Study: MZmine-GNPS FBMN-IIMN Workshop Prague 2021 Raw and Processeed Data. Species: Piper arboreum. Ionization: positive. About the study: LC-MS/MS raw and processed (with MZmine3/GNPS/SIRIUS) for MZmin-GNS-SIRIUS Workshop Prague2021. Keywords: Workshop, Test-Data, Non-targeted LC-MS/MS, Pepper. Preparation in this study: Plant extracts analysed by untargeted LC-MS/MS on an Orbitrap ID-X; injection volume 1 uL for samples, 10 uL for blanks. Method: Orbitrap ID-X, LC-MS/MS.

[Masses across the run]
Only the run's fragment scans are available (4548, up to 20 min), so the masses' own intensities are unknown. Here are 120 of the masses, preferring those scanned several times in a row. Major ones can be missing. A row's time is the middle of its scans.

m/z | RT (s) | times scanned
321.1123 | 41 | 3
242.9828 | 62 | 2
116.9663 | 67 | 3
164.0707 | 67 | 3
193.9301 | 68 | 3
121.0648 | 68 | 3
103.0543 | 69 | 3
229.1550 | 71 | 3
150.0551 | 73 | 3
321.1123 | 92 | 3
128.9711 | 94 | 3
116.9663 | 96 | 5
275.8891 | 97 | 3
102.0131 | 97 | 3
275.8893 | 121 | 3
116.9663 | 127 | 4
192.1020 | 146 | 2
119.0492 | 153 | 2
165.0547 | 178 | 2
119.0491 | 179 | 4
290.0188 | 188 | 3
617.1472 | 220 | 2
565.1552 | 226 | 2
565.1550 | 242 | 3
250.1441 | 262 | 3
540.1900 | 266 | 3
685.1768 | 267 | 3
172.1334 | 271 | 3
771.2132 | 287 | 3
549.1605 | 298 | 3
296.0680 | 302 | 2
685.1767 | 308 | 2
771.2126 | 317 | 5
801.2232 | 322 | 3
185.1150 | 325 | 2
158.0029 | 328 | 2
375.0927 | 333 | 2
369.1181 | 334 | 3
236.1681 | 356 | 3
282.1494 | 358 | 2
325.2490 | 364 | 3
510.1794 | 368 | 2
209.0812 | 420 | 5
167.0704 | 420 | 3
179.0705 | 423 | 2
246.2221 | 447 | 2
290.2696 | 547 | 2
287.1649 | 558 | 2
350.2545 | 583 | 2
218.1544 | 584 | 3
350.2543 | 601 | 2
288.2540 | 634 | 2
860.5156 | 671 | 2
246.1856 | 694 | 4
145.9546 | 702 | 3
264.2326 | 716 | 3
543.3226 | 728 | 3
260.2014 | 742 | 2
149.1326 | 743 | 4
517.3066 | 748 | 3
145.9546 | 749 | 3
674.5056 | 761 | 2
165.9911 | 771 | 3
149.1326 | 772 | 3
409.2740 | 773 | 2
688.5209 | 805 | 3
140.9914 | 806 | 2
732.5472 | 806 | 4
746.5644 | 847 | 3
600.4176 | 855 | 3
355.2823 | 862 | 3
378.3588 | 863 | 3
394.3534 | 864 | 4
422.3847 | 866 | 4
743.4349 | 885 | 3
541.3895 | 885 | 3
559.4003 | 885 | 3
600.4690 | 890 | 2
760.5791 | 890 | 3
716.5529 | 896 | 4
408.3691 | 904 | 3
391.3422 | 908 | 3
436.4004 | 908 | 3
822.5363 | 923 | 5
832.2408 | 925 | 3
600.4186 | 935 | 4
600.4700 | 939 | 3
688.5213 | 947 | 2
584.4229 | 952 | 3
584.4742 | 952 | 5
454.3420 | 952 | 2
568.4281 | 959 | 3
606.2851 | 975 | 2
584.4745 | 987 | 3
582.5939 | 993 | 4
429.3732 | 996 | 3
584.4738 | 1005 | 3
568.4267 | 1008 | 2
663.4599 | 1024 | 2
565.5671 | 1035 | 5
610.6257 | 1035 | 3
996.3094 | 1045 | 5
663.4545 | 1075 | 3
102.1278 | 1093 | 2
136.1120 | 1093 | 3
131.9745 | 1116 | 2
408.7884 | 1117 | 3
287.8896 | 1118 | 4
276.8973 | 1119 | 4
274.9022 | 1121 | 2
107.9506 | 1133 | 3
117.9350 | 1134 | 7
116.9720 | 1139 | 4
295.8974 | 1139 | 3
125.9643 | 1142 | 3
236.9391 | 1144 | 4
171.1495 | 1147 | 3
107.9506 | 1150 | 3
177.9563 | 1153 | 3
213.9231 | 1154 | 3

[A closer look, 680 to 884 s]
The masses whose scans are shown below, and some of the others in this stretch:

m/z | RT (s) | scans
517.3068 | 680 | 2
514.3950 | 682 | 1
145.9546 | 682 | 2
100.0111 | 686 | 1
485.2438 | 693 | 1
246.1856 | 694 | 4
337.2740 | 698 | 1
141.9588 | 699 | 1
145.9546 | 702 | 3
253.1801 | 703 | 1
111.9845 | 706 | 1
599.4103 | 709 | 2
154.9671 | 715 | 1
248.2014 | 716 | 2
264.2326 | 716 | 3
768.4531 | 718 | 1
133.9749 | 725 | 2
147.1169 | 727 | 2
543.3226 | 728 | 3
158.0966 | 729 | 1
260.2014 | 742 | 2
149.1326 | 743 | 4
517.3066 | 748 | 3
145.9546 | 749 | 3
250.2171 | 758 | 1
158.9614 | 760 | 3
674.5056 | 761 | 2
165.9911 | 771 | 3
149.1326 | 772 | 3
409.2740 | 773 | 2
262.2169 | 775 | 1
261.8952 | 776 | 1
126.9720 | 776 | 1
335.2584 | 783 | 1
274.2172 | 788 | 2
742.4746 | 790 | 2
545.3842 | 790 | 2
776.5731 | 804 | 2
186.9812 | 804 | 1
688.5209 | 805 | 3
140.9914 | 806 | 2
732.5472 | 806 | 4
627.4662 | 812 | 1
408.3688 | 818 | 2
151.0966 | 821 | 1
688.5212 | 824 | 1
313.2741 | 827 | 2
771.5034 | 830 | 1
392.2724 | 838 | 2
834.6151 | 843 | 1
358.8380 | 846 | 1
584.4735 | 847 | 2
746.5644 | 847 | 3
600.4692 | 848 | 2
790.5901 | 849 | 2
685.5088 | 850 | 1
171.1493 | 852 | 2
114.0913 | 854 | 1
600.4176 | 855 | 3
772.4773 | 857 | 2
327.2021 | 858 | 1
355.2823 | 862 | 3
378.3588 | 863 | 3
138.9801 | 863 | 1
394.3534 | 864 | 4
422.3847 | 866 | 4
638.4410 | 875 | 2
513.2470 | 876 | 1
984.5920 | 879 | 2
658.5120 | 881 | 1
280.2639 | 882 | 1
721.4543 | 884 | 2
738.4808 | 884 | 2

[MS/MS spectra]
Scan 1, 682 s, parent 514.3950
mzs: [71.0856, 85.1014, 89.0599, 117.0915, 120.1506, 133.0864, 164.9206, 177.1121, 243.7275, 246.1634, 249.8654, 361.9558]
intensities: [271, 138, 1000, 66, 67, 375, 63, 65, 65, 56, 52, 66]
Fragments with one fitting formula: 89.0599 C4H9O2+, 85.1014 C6H13+, 71.0856 C5H11+.

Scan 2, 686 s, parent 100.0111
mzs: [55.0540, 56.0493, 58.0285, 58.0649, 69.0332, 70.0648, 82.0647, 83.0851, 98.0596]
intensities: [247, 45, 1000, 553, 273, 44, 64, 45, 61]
No confident match or formula.

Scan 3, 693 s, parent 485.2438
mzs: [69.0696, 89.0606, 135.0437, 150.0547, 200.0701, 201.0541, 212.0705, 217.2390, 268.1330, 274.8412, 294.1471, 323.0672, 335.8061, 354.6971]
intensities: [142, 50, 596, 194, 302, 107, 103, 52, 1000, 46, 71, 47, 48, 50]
Candidate ion formulas, none certain: C30H33N2O4+ 0.54. The first would be C30H32N2O4 as [M+H]+. If C30H33N2O4+: fragment formulas: 294.1471 C19H20NO2+, 268.1330 C17H18NO2+, 212.0705 C13H10NO2+, 201.0541 C12H9O3+, 200.0701 C12H10NO2+, 150.0547 C8H8NO2+, 135.0437 C8H7O2+, 69.0696 C5H9+.

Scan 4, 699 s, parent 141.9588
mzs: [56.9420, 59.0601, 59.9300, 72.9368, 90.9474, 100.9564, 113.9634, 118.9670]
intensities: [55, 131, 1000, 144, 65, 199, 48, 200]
Reads as inorganic or metal-containing ion. Estimated probability 0.80.

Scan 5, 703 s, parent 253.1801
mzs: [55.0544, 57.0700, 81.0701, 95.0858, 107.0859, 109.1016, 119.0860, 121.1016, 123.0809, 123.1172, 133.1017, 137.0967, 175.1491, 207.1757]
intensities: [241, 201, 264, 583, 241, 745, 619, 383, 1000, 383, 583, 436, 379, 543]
Likely formula C15H24O3 ([M+H]+, ion C15H25O3+). Estimated probability 0.83.
Fragment ions: 133.1017 = C10H13+; 123.1172 = C9H15+; 123.0809 = C8H11O+; 121.1016 = C9H13+; 119.0860 = C9H11+; 109.1016 = C8H13+; 107.0859 = C8H11+; 95.0858 = C7H11+; 81.0701 = C6H9+; 57.0700 = C4H9+; 55.0544 = C4H7+

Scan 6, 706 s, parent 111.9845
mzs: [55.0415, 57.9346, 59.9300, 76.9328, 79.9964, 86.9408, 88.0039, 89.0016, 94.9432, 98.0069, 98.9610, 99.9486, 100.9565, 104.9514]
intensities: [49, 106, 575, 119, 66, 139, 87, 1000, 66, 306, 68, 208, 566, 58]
Reads as inorganic or metal-containing ion. Estimated probability 0.80.

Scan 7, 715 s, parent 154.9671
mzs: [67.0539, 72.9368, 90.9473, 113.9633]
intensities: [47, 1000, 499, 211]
Reads as inorganic or metal-containing ion. Estimated probability 0.80.

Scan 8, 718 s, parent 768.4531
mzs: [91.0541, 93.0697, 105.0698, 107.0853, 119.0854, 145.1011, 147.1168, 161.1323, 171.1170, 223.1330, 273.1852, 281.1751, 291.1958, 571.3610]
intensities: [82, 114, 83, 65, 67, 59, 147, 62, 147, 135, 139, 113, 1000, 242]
Likely formula C40H62O13 ([M+NH4]+, ion C40H66NO13+). Estimated probability 0.76.
Fragment ions: 571.3610 = C34H51O7+; 291.1958 = C18H27O3+; 281.1751 = C16H25O4+; 273.1852 = C18H25O2+; 223.1330 = C13H19O3+; 171.1170 = C13H15+; 161.1323 = C12H17+; 147.1168 = C11H15+; 145.1011 = C11H13+; 119.0854 = C9H11+; 107.0853 = C8H11+; 105.0698 = C8H9+; 93.0697 = C7H9+; 91.0541 = C7H7+

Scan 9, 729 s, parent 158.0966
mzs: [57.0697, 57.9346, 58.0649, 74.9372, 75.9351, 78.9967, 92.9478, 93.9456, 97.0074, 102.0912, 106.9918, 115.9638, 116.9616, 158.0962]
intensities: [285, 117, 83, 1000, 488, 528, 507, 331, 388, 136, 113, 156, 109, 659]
Tentative composition C11H12N+. May be an in-source fragment. Some main peaks are unassigned, so the spectrum may be mixed.

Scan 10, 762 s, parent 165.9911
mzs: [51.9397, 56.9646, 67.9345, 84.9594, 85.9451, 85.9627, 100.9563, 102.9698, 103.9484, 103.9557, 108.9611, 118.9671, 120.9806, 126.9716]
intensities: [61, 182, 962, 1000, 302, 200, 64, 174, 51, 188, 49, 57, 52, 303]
Reads as inorganic or metal-containing ion. Estimated probability 0.80.

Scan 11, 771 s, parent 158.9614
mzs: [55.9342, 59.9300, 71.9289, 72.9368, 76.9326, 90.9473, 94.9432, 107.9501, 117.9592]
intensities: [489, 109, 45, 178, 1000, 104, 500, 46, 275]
Reads as salt cluster ion. Estimated probability 0.80.

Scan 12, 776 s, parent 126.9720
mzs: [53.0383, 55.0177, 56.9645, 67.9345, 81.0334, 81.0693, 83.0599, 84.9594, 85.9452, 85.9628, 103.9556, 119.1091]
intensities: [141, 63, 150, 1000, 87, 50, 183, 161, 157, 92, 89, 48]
Reads as inorganic or metal-containing ion. Estimated probability 0.80.

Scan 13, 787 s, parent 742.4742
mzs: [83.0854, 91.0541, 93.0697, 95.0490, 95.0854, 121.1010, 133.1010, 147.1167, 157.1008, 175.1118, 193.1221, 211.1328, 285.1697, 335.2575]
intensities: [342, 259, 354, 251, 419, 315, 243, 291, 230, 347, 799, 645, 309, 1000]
Tentative composition C39H68NO12+. Estimated probability 0.59.
Fragment ions: 335.2575 = C21H35O3+; 285.1697 = C15H25O5+; 211.1328 = C12H19O3+; 193.1221 = C12H17O2+; 175.1118 = C12H15O+; 157.1008 = C12H13+; 147.1167 = C11H15+; 133.1010 = C10H13+; 121.1010 = C9H13+; 95.0854 = C7H11+; 95.0490 = C6H7O+; 93.0697 = C7H9+; 91.0541 = C7H7+; 83.0854 = C6H11+

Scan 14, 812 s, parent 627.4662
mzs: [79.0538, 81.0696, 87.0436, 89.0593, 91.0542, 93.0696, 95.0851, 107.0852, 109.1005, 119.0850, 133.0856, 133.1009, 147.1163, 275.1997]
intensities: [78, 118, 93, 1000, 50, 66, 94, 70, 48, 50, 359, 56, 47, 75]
Tentative composition C32H67O11+. Another ion of the same compound would help confirm this. Estimated probability 0.80.
Fragment ions: 275.1997 = C18H27O2+; 147.1163 = C11H15+; 133.1009 = C10H13+; 133.0856 = C6H13O3+; 119.0850 = C9H11+; 109.1005 = C8H13+; 107.0852 = C8H11+; 95.0851 = C7H11+; 93.0696 = C7H9+; 91.0542 = C7H7+; 89.0593 = C4H9O2+; 87.0436 = C4H7O2+; 81.0696 = C6H9+; 79.0538 = C6H7+

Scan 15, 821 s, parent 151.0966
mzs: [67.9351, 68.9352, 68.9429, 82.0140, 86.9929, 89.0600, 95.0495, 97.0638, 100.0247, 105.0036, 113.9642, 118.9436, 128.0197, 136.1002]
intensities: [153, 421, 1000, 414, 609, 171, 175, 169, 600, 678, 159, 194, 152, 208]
Likely formula C6H14O4 ([M+H]+, ion C6H15O4+). Some main peaks are unassigned, so the spectrum may be mixed.

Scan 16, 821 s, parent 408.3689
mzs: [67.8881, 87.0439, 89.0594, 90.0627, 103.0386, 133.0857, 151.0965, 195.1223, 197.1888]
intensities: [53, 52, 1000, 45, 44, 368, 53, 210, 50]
[M+NH4]+ of C22H46O5; a weak lead is 2-[2-[2-(2-tetradecoxyethoxy)ethoxy]ethoxy]ethanol, CCCCCCCCCCCCCCOCCOCCOCCOCCO or something close to it. Estimated probability 0.51. Class: Organooxygen compounds.
Chance of each structure for C22H46O5 [M+NH4]+: 2-[2-[2-(2-tetradecoxyethoxy)ethoxy]ethoxy]ethanol, CCCCCCCCCCCCCCOCCOCCOCCOCCO: 38%; not listed: 62%
Fragment ions: 197.1888 = C13H25O+; 195.1223 = C8H19O5+; 151.0965 = C6H15O4+; 103.0386 = C4H7O3+; 87.0439 = C4H7O2+

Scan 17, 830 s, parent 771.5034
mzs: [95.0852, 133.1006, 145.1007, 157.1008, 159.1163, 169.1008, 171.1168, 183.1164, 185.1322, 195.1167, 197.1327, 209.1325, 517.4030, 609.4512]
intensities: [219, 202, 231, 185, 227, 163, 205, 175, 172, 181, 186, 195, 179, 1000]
Fragments with one fitting formula: 171.1168 C13H15+, 169.1008 C13H13+, 159.1163 C12H15+, 157.1008 C12H13+, 145.1007 C11H13+, 133.1006 C10H13+, 95.0852 C7H11+.

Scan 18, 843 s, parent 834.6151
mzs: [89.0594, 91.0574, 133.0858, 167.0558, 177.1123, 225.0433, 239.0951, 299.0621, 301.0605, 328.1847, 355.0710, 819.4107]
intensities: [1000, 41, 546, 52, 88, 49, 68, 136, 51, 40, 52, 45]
[M+NH4]+ of C41H84O15; a weak lead is CCCCCCCCCCCCCOCCOCCOCCOCCOCCOCCOCCOCCOCCOCCOCCOCCOCCOCCO or something close to it. Estimated probability 0.64.
Fragment ions: 177.1123 = C8H17O4+; 133.0858 = C6H13O3+; 89.0594 = C4H9O2+

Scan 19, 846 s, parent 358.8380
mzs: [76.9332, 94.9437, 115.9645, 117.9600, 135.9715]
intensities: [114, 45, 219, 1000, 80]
Reads as inorganic or metal-containing ion. Estimated probability 0.80.

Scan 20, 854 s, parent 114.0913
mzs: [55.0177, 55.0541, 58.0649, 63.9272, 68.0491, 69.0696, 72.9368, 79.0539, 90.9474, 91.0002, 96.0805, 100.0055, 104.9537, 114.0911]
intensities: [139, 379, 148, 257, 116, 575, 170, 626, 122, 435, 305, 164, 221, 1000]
Likely formula C6H11NO ([M+H]+, ion C6H12NO+). Estimated probability 0.79.
Chance of each structure: Caprolactam, OC1=NCCCCC1 as [M+H]+: 12%; Aminocaproic acid, NCCCCCC(=O)O as [M+H-H2O]+: 4%; Leucine, CC(C)CC(N)C(=O)O as [M+H-H2O]+: 4%; 3-iminohexan-2-one, CCCC(=N)C(C)=O as [M+H]+: 3%; not listed: 77%
Fragment ions: 114.0911 = C6H12NO+ precursor; 96.0805 = C6H10N+ loss of H2O; 79.0539 = C6H7+ loss of H2O + NH3; 69.0696 = C5H9+ loss of CH3NO; 68.0491 = C4H6N+ loss of C2H6O; 58.0649 = C3H8N+ loss of C3H4O; 55.0541 = C4H7+ loss of C2H5NO; 55.0177 = C3H3O+ loss of C3H9N

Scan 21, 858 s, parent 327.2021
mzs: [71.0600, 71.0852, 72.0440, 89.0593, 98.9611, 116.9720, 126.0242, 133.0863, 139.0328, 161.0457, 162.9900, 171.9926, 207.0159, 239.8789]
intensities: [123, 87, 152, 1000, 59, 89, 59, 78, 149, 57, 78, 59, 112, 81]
[M+H]+ of C14H30O8, probably heptaethylene glycol, OCCOCCOCCOCCOCCOCCOCCO. Estimated probability 0.76.
Chance of each structure for C14H30O8 [M+H]+: heptaethylene glycol, OCCOCCOCCOCCOCCOCCOCCO: 76%; not listed: 24%
Fragment ions: 133.0863 = C6H13O3+; 89.0593 = C4H9O2+; 71.0852 = C5H11+

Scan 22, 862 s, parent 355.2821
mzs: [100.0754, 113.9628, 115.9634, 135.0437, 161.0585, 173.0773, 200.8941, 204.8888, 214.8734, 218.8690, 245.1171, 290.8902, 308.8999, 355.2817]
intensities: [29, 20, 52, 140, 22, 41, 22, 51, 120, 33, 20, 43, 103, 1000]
Tentative composition C19H40NaO4+. Another ion of the same compound would help confirm this.

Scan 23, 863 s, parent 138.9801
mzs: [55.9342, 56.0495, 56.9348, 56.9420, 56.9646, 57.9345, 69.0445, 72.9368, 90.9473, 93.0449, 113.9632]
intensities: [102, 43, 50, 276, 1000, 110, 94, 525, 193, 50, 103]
Reads as inorganic or metal-containing ion. Estimated probability 0.80.

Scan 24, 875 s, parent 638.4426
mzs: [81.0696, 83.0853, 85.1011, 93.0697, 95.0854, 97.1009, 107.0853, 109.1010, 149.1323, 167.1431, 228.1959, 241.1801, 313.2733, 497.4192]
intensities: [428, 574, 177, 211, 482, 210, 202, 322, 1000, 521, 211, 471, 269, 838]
Tentatively the lipid PE 27:0;O (C32H64NO9P, [M+H]+). Estimated probability 0.78.
Fragment ions: 497.4192 = C30H57O5+; 313.2733 = C19H37O3+; 241.1801 = C14H25O3+; 228.1959 = C13H26NO2+; 167.1431 = C11H19O+; 149.1323 = C11H17+; 109.1010 = C8H13+; 107.0853 = C8H11+; 97.1009 = C7H13+; 95.0854 = C7H11+; 93.0697 = C7H9+; 85.1011 = C6H13+; 83.0853 = C6H11+; 81.0696 = C6H9+

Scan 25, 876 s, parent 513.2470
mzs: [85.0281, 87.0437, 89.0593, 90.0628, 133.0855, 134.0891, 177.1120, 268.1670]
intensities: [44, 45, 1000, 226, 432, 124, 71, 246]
Candidate ion formulas, none certain: C29H37O8+ 0.11. Fragments with one fitting formula: 133.0855 C6H13O3+, 89.0593 C4H9O2+.

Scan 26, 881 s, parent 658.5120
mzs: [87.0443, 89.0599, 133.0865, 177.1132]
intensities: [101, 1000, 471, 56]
Likely formula C33H68O11 ([M+NH4]+, ion C33H72NO11+). Estimated probability 0.78. Class: Organooxygen compounds.
Chance of each structure for C33H68O11 [M+NH4]+: C13-Alcohol-10-ethoxylate, CCCCCCCCCCCCCOCCOCCOCCOCCOCCOCCOCCOCCOCCOCCO: 12%; CCCCCCCCCCCC(C)OCCOCCOCCOCCOCCOCCOCCOCCOCCOCCO: 12%; CC(C)CCCCCCCCCCOCCOCCOCCOCCOCCOCCOCCOCCOCCOCCO: 5%; not listed: 71%
Fragment ions: 133.0865 = C6H13O3+; 89.0599 = C4H9O2+; 87.0443 = C4H7O2+

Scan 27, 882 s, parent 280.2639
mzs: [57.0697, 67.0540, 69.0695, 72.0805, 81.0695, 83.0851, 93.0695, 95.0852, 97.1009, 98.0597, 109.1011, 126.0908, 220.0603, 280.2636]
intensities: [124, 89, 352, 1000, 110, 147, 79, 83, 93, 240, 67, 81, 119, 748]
Likely formula C18H33NO ([M+H]+, ion C18H34NO+). Estimated probability 0.82. Class: Pyrrolidines.
Fragment ions: 280.2636 = C18H34NO+ precursor; 126.0908 = C7H12NO+; 109.1011 = C8H13+; 98.0597 = C5H8NO+; 97.1009 = C7H13+; 95.0852 = C7H11+; 93.0695 = C7H9+; 83.0851 = C6H11+; 81.0695 = C6H9+; 72.0805 = C4H10N+; 69.0695 = C5H9+; 67.0540 = C5H7+; 57.0697 = C4H9+

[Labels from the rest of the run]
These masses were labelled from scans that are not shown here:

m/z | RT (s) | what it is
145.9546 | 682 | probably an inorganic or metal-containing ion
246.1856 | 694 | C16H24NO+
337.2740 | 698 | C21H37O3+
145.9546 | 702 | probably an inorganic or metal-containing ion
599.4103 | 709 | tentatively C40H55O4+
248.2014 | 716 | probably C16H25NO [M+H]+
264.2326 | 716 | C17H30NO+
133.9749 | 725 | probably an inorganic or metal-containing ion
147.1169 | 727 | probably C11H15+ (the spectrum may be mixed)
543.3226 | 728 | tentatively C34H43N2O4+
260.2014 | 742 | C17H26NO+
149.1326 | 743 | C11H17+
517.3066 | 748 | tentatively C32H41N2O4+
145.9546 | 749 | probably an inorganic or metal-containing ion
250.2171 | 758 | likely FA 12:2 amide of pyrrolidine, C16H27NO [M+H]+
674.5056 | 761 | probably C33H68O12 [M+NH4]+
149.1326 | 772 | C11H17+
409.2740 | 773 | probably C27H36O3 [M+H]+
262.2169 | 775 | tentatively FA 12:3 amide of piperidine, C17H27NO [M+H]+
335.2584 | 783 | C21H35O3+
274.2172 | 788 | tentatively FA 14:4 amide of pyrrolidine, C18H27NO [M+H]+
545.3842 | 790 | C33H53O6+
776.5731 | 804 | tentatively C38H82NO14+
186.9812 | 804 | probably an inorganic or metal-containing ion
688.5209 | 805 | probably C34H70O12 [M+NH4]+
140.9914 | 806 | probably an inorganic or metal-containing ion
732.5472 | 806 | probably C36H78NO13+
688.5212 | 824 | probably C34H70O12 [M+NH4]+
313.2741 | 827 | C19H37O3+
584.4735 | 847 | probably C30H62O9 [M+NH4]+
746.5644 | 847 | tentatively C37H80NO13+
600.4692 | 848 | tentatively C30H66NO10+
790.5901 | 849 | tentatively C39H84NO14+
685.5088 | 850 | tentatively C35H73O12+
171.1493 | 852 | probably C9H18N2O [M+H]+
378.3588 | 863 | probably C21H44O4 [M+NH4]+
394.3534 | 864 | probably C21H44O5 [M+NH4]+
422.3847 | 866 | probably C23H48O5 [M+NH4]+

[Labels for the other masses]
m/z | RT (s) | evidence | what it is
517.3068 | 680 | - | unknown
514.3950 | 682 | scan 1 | unknown
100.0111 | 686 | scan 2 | unknown
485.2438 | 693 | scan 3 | unknown
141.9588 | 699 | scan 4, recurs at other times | probably an inorganic or metal-containing ion (perhaps background, or a peak's tail)
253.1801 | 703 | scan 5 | probably C15H24O3 [M+H]+
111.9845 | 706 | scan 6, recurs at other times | probably an inorganic or metal-containing ion (perhaps background, or a peak's tail)
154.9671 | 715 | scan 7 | probably an inorganic or metal-containing ion
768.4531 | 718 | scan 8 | probably C40H62O13 [M+NH4]+
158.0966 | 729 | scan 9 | tentatively C11H12N+ (the spectrum may be mixed)
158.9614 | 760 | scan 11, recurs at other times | probably a salt cluster ion (perhaps background, or a peak's tail)
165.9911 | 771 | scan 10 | probably an inorganic or metal-containing ion
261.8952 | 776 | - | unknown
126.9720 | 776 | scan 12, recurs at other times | probably an inorganic or metal-containing ion (perhaps background, or a peak's tail)
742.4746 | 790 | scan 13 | tentatively C39H68NO12+
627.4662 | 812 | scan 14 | tentatively C32H67O11+
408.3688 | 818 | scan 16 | tentatively 2-[2-[2-(2-tetradecoxyethoxy)ethoxy]ethoxy]ethanol or an isomer, C22H46O5 [M+NH4]+, usually a lab contaminant
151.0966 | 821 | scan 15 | probably C6H14O4 [M+H]+ (the spectrum may be mixed)
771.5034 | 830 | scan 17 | unknown
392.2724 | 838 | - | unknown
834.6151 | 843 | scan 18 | tentatively CCCCCCCCCCCCCOCCOCCOCCOCCOCCOCCOCCOCCOCCOCCOCCOCCOCCOCCO or an isomer, C41H84O15 [M+NH4]+, usually a lab contaminant
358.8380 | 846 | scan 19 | probably an inorganic or metal-containing ion
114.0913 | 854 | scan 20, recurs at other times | probably C6H11NO [M+H]+ (perhaps background, or a peak's tail)
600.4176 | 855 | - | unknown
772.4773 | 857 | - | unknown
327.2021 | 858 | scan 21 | likely heptaethylene glycol, C14H30O8 [M+H]+, usually a lab contaminant
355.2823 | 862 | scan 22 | tentatively C19H40NaO4+
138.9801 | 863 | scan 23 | probably an inorganic or metal-containing ion
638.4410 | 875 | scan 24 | tentatively PE 27:0;O, C32H64NO9P [M+H]+
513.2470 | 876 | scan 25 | unknown
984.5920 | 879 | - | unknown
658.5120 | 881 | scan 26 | probably C33H68O11 [M+NH4]+
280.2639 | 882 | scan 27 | probably C18H33NO [M+H]+
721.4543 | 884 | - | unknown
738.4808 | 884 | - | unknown